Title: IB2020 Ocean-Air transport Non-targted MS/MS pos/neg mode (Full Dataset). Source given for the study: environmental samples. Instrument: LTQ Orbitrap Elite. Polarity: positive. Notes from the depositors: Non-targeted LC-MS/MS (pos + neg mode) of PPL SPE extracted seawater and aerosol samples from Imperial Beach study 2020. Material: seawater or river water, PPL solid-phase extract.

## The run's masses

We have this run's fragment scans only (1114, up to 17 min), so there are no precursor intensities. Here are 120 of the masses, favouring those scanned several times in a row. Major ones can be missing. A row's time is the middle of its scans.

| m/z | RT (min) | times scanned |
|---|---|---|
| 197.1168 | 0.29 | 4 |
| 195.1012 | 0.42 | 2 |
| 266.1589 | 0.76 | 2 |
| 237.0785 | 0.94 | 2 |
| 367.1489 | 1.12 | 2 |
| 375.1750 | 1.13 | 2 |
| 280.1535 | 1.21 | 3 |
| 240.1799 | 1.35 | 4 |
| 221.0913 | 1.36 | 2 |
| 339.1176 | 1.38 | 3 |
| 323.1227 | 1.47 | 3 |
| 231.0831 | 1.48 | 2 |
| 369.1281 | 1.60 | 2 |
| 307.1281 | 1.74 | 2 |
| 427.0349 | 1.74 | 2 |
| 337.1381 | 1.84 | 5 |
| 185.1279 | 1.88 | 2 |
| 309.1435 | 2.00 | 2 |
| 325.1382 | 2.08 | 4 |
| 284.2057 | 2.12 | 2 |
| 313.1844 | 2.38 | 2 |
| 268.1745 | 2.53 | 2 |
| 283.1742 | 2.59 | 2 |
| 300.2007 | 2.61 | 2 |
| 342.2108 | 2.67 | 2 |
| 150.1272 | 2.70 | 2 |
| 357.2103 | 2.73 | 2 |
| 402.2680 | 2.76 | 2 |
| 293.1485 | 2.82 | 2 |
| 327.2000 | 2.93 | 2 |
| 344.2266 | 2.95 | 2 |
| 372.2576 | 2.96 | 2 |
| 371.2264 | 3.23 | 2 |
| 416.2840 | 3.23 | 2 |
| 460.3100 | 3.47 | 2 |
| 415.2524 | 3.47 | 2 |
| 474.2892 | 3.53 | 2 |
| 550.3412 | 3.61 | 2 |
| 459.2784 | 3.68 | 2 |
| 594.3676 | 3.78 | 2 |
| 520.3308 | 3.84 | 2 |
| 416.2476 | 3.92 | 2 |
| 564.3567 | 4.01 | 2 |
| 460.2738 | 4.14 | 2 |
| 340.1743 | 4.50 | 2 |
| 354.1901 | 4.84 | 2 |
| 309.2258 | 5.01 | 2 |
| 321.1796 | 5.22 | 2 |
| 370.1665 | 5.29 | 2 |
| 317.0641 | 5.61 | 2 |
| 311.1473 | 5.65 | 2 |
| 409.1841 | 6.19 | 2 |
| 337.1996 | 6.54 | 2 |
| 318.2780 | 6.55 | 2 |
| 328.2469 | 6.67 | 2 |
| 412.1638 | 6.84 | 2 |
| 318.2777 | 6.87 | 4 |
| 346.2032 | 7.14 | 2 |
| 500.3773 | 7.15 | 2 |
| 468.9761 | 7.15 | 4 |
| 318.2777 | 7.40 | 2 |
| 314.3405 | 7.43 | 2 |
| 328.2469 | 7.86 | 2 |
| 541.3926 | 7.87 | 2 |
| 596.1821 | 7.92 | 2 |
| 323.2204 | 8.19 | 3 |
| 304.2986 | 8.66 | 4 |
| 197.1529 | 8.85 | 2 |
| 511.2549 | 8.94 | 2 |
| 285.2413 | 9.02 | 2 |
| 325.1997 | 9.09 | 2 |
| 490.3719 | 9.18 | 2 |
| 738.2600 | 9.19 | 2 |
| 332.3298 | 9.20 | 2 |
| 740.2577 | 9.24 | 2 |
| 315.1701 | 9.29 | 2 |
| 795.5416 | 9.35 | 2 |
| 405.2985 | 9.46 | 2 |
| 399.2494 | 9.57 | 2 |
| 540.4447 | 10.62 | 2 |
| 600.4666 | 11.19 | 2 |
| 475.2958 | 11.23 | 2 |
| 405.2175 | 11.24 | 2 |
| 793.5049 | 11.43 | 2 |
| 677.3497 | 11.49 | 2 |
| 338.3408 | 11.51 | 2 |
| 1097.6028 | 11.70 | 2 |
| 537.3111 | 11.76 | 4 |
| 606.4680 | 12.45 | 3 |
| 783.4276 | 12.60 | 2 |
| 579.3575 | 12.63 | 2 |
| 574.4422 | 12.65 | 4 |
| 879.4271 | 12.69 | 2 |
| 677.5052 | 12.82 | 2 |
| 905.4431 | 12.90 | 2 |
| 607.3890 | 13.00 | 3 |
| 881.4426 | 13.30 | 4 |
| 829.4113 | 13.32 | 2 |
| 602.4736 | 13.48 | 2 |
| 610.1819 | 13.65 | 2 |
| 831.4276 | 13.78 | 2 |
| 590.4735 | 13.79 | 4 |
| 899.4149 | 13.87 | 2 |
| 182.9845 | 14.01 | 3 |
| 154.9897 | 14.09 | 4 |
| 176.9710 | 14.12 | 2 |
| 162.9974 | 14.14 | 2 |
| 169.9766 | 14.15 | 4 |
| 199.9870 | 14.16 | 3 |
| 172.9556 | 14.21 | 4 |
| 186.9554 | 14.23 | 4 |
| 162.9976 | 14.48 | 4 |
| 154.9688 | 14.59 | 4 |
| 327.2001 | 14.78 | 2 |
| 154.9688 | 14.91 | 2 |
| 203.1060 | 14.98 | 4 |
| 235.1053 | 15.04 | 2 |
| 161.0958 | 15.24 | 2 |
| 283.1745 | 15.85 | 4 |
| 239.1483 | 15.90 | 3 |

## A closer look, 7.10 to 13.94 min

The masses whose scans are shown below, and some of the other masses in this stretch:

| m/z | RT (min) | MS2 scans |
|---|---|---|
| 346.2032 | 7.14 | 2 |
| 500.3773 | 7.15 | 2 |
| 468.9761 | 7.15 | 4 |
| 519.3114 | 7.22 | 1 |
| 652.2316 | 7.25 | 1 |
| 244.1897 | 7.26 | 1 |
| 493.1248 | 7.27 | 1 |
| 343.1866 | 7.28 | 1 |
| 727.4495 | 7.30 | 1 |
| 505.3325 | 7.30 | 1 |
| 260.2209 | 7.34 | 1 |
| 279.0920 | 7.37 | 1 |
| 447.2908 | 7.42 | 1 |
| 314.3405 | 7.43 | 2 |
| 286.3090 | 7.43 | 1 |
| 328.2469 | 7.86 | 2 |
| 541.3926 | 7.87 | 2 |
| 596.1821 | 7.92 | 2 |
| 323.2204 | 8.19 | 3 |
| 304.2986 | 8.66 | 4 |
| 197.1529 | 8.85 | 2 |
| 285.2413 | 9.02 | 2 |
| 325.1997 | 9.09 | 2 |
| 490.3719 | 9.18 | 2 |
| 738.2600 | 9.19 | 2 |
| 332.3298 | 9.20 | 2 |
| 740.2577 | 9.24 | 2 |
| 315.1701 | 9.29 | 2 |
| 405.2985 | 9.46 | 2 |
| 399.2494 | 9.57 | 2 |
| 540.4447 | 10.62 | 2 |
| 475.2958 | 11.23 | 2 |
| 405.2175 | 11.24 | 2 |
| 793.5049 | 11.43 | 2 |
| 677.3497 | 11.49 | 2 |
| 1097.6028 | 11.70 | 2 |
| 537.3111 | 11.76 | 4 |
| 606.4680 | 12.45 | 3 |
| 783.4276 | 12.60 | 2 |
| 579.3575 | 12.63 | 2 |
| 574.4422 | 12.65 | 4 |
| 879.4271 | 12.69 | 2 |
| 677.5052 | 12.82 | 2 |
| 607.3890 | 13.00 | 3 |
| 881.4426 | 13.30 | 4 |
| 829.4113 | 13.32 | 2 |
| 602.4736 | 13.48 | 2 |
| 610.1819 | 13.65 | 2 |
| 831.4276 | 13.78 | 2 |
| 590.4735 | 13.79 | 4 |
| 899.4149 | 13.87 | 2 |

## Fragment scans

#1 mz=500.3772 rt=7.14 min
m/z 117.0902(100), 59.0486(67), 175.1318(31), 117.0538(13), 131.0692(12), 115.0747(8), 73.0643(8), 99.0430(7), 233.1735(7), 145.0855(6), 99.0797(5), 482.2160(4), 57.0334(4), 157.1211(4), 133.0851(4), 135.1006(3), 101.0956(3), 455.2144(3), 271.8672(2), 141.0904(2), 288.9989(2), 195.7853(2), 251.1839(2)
Likely PPG (8), CC(O)COC(C)COC(C)COC(C)COC(C)COC(C)COC(C)COC(C)CO (C24H50O9, [M+NH4]+). Confidence 0.86.
Fragment ions:
- m/z 233.1735 C12H25O4+
- m/z 175.1318 C9H19O3+
- m/z 145.0855 C7H13O3+
- m/z 131.0692 C6H11O3+
- m/z 117.0902 C6H13O2+
- m/z 117.0538 C5H9O3+
- m/z 115.0747 C6H11O2+
- m/z 99.0797 C6H11O+
- m/z 99.0430 C5H7O2+
- m/z 73.0643 C4H9O+
- m/z 59.0486 C3H7O+
Possible structures for C24H50O9 [M+NH4]+ (probability):
- 0.86 PPG (8), CC(O)COC(C)COC(C)COC(C)COC(C)COC(C)COC(C)COC(C)CO
- 0.14 not listed

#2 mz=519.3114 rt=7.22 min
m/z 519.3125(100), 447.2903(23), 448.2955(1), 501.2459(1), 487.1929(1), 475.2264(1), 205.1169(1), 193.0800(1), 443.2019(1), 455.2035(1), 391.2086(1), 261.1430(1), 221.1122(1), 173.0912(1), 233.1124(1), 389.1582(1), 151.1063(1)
Tentatively CCCCCCCOCCOCCOCCOCCOCCOCCOCCOCCC(=O)O (C24H48O10, [M+Na]+). Confidence 0.63.
Fragment ions:
- m/z 519.3125 C24H48NaO10+ precursor
- m/z 447.2903 C21H44NaO8+
Possible structures for C24H48O10 [M+Na]+ (probability):
- 0.63 CCCCCCCOCCOCCOCCOCCOCCOCCOCCOCCC(=O)O
- 0.05 CC(O)COC(C)COC(C)COC(C)COC(C)COC(C)COC(C)COCCC(=O)O
- 0.32 not listed

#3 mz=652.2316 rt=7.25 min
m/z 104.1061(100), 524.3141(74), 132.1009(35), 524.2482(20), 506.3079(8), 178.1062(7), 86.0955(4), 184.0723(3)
Low-mass fragments fit 132.1009 C6H14NO2+, 104.1061 C5H14NO+. Commonly read as 104.1061 (choline), though other structures fit. Formula: undetermined. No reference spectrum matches.

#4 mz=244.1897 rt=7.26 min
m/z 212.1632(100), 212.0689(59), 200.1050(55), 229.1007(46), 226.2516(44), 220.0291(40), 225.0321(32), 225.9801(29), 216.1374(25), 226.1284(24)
Ion formula probably C13H26NO3+.

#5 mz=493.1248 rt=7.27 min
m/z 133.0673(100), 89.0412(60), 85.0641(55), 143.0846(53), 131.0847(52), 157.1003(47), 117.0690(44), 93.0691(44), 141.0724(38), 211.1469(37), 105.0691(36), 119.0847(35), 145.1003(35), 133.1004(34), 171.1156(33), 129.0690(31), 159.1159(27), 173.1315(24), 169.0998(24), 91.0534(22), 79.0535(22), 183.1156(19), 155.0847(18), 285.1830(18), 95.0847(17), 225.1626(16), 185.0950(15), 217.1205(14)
Low-mass fragments fit 173.1315 C13H17+, 171.1156 C13H15+, 169.0998 C13H13+, 159.1159 C12H15+, 157.1003 C12H13+, 155.0847 C12H11+, 145.1003 C11H13+, 143.0846 C11H11+, 133.1004 C10H13+, 131.0847 C10H11+, 129.0690 C10H9+, 119.0847 C9H11+, 117.0690 C9H9+, 105.0691 C8H9+, 95.0847 C7H11+, 93.0691 C7H9+, 91.0534 C7H7+, 85.0641 C5H9O+, 79.0535 C6H7+. Commonly read as 91.0534 (benzyl or tropylium), though other structures fit. Formula: undetermined. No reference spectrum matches.

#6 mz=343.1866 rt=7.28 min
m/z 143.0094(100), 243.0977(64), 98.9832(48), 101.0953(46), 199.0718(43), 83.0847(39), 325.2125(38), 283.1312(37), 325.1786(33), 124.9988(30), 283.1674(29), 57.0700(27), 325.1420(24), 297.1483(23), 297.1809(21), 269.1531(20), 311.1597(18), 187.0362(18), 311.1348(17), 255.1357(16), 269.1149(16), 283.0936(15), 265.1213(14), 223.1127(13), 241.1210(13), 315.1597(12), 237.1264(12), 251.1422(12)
Tentatively bis(2-butoxyethyl) 2-hydroxyethyl phosphate, CCCCOCCOP(=O)(OCCO)OCCOCCCC (C14H31O7P, [M+H]+). A better scan would help confirm this. Confidence 0.65.
Fragment ions:
- m/z 311.1597 C13H28O6P+
- m/z 297.1809 C13H30O5P+
- m/z 243.0977 C8H20O6P+
- m/z 199.0718 C6H16O5P+
- m/z 187.0362 C4H12O6P+
- m/z 143.0094 C2H8O5P+
- m/z 124.9988 C2H6O4P+
- m/z 101.0953 C6H13O+
- m/z 98.9832 H4O4P+
- m/z 83.0847 C6H11+
- m/z 57.0700 C4H9+
Possible structures for C14H31O7P [M+H]+ (probability):
- 0.65 bis(2-butoxyethyl) 2-hydroxyethyl phosphate, CCCCOCCOP(=O)(OCCO)OCCOCCCC
- 0.35 not listed

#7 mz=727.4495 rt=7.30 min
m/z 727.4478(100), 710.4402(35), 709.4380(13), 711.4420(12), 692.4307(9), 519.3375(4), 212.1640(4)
Ion formula probably C41H63N2O9+. A better scan would help confirm this.

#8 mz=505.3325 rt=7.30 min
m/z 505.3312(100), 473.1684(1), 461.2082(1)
Composition C24H50NaO9+; not identified further. This ion alone may not settle the call.

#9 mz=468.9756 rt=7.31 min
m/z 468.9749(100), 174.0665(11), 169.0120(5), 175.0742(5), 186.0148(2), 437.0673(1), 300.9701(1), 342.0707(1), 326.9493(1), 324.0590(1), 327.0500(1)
Formula: undetermined. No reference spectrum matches.

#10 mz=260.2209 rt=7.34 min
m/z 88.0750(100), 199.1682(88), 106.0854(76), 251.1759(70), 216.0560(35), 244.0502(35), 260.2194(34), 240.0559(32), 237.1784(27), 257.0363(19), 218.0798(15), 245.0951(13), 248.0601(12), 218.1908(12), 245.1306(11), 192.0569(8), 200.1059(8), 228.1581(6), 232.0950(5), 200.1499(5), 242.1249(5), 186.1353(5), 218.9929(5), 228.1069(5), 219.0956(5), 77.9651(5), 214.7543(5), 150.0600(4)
Composition C14H30NO3+; not identified further. A better scan would help confirm this.

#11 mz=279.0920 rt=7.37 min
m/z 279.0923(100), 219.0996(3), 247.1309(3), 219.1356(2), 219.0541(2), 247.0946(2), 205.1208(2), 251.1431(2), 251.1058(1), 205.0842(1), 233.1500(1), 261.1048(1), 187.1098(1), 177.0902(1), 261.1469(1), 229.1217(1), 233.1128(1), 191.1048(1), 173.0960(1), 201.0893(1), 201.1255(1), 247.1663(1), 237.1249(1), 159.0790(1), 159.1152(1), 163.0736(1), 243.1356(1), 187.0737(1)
Formula: undetermined. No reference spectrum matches.

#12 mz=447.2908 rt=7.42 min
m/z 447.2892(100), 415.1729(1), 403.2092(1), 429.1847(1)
Composition C21H44NaO8+; not identified further. This ion alone may not settle the call.

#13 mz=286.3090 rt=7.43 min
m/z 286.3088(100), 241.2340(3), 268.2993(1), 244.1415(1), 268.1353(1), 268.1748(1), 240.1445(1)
Ion formula probably C18H40NO+. A better scan would help confirm this.

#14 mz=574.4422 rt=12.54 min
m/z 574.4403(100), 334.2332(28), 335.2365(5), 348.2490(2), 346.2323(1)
Likely formula C33H61NO5 ([M+Na]+, ion C33H61NNaO5+). Confidence 0.99. Likely class: Carboxylic acids and derivatives.
Fragment ions:
- m/z 574.4403 C33H61NNaO5+ precursor
- m/z 348.2490 C19H35NNaO3+
- m/z 334.2332 C18H33NNaO3+
Possible structures for C33H61NO5 [M+Na]+ (probability):
- 0.24 CC(C)CCCCCCCC=CCCC(=O)OC(CCCCCCCCCCC(C)C)CC(=O)NCC(=O)O
- 0.13 2-[8-[(Z)-pentadec-9-enoyl]oxyhexadecanoylamino]acetic acid, CCCCCC=CCCCCCCCC(=O)OC(CCCCCCCC)CCCCCCC(=O)NCC(=O)O
- 0.63 not listed

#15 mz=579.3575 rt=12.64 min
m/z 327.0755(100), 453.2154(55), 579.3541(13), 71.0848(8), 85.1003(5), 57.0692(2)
Likely formula C36H51O4P ([M+H]+, ion C36H52O4P+). Confidence 0.97.
Fragment ions:
- m/z 579.3541 C36H52O4P+ precursor
- m/z 453.2154 C27H34O4P+
- m/z 327.0755 C18H16O4P+
- m/z 85.1003 C6H13+
- m/z 71.0848 C5H11+
Possible structures for C36H51O4P [M+H]+ (probability):
- 0.05 bis(4-nonylphenyl) phenyl phosphate, CCCCCCCCCc1ccc(OP(=O)(Oc2ccccc2)Oc2ccc(CCCCCCCCC)cc2)cc1
- 0.05 bis(2-nonylphenyl) phenyl phosphate, CCCCCCCCCc1ccccc1OP(=O)(Oc1ccccc1)Oc1ccccc1CCCCCCCCC
- 0.90 not listed

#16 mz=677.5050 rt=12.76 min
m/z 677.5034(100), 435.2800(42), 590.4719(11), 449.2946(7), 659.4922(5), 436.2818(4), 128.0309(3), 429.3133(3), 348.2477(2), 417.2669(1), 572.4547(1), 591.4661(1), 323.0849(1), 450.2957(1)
Likely formula C37H70N2O7 ([M+Na]+, ion C37H70N2NaO7+). Confidence 0.96.
Fragment ions:
- m/z 677.5034 C37H70N2NaO7+ precursor
- m/z 659.4922 C37H68N2NaO6+
- m/z 590.4719 C34H65NNaO5+
- m/z 449.2946 C23H42N2NaO5+
- m/z 435.2800 C22H40N2NaO5+
- m/z 348.2477 C19H35NNaO3+
- m/z 128.0309 C3H7NNaO3+
Possible structures for C37H70N2O7 [M+Na]+ (probability):
- 0.48 CC(C)CCCCCCCCCCCC(=O)OC(CCCCCCCCCCCC(C)C)CC(=O)NCC(=O)NC(CO)C(=O)O
- 0.07 NAGlySer 15:0/17:0, CCCCCCCCCCCCCCC(=O)OC(CCCCCCCC)CCCCCCCC(=O)NCC(=O)NC(CO)C(=O)O
- 0.05 CCCC(C)CCCCCCCCCC(CC(=O)NCC(=O)NC(CO)C(=O)O)OC(=O)CCCCCCCCCCCC(C)C
- 0.40 not listed

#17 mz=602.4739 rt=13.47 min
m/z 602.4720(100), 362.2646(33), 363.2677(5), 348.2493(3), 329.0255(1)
Likely formula C35H65NO5 ([M+Na]+, ion C35H65NNaO5+). Confidence 0.99. Likely class: Carboxylic acids and derivatives.
Fragment ions:
- m/z 602.4720 C35H65NNaO5+ precursor
- m/z 362.2646 C20H37NNaO3+
- m/z 348.2493 C19H35NNaO3+
Possible structures for C35H65NO5 [M+Na]+ (probability):
- 0.13 COC(=O)CNC(=O)CC(CCCCCCCCCCCC(C)C)OC(=O)CCC=CCCCCCCCC(C)C
- 0.12 2-[9-[(Z)-pentadec-9-enoyl]oxyoctadecanoylamino]acetic acid, CCCCCC=CCCCCCCCC(=O)OC(CCCCCCCCC)CCCCCCCC(=O)NCC(=O)O
- 0.07 CC(C)CCCCCCCC=CCCC(=O)OC(CCCCCCCCCCCCC(C)C)CC(=O)NCC(=O)O (in silico)
- 0.68 not listed

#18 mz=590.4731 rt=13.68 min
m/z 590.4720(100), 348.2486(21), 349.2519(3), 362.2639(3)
Likely formula C34H65NO5 ([M+Na]+, ion C34H65NNaO5+). Confidence 0.99.
Fragment ions:
- m/z 590.4720 C34H65NNaO5+ precursor
- m/z 362.2639 C20H37NNaO3+
- m/z 348.2486 C19H35NNaO3+

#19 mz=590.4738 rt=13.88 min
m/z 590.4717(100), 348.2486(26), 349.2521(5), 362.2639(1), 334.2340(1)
Likely formula C34H65NO5 ([M+Na]+, ion C34H65NNaO5+). Confidence 0.99.
Fragment ions:
- m/z 590.4717 C34H65NNaO5+ precursor
- m/z 362.2639 C20H37NNaO3+
- m/z 348.2486 C19H35NNaO3+

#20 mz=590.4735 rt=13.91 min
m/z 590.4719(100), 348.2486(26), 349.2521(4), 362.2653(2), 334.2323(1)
Likely formula C34H65NO5 ([M+Na]+, ion C34H65NNaO5+). Confidence 0.99.
Fragment ions:
- m/z 590.4719 C34H65NNaO5+ precursor
- m/z 348.2486 C19H35NNaO3+

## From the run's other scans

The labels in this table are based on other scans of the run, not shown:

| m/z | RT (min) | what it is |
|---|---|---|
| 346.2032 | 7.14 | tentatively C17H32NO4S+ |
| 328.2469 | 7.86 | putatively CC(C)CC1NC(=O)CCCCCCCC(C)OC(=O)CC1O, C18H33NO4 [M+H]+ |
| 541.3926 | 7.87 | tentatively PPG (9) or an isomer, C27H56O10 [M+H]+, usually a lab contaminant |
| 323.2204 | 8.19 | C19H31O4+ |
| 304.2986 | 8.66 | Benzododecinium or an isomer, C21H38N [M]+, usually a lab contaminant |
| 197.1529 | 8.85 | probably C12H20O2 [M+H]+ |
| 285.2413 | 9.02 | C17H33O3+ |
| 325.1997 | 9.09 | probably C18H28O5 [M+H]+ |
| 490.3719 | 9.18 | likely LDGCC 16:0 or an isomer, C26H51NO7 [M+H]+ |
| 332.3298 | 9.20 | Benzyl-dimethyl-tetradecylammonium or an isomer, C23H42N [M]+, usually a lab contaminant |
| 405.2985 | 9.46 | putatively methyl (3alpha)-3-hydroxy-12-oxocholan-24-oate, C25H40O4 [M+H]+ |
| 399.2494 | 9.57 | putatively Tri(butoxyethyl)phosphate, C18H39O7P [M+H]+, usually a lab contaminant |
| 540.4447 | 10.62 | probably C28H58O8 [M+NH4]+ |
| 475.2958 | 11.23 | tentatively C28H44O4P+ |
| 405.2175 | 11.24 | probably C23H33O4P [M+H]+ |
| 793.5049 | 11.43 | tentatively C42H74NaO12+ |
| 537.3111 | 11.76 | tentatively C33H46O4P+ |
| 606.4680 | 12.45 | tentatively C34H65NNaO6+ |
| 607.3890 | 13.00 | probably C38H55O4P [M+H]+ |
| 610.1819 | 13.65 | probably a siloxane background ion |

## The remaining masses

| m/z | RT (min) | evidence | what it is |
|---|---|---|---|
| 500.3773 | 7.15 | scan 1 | likely PPG (8), C24H50O9 [M+NH4]+, usually a lab contaminant |
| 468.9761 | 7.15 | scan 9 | unassigned |
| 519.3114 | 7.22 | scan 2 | tentatively CCCCCCCOCCOCCOCCOCCOCCOCCOCCOCCC(=O)O, C24H48O10 [M+Na]+, usually a lab contaminant |
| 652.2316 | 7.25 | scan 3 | unassigned |
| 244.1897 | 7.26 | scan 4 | tentatively C13H26NO3+ |
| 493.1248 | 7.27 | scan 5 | unassigned |
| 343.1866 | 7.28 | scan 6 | tentatively bis(2-butoxyethyl) 2-hydroxyethyl phosphate, C14H31O7P [M+H]+, usually a lab contaminant |
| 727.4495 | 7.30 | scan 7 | tentatively C41H63N2O9+ |
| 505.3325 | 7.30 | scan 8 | probably C24H50NaO9+ |
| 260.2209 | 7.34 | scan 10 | probably C14H30NO3+ |
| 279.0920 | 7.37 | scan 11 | unassigned |
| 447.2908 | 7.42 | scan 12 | probably C21H44NaO8+ |
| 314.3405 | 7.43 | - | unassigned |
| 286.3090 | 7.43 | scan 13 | tentatively C18H40NO+ |
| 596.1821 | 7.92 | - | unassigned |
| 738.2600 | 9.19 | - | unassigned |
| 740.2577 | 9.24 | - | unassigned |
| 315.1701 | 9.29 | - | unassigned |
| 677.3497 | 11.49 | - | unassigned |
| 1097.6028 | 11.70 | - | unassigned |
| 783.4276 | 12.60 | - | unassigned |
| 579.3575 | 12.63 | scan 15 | probably C36H51O4P [M+H]+ |
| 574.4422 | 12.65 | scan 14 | probably C33H61NO5 [M+Na]+ |
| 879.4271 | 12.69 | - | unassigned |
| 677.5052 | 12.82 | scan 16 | probably C37H70N2O7 [M+Na]+ |
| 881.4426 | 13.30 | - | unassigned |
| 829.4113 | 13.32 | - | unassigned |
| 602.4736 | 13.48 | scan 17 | probably C35H65NO5 [M+Na]+ |
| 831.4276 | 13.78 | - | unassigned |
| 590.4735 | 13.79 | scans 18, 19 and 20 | probably C34H65NO5 [M+Na]+ |
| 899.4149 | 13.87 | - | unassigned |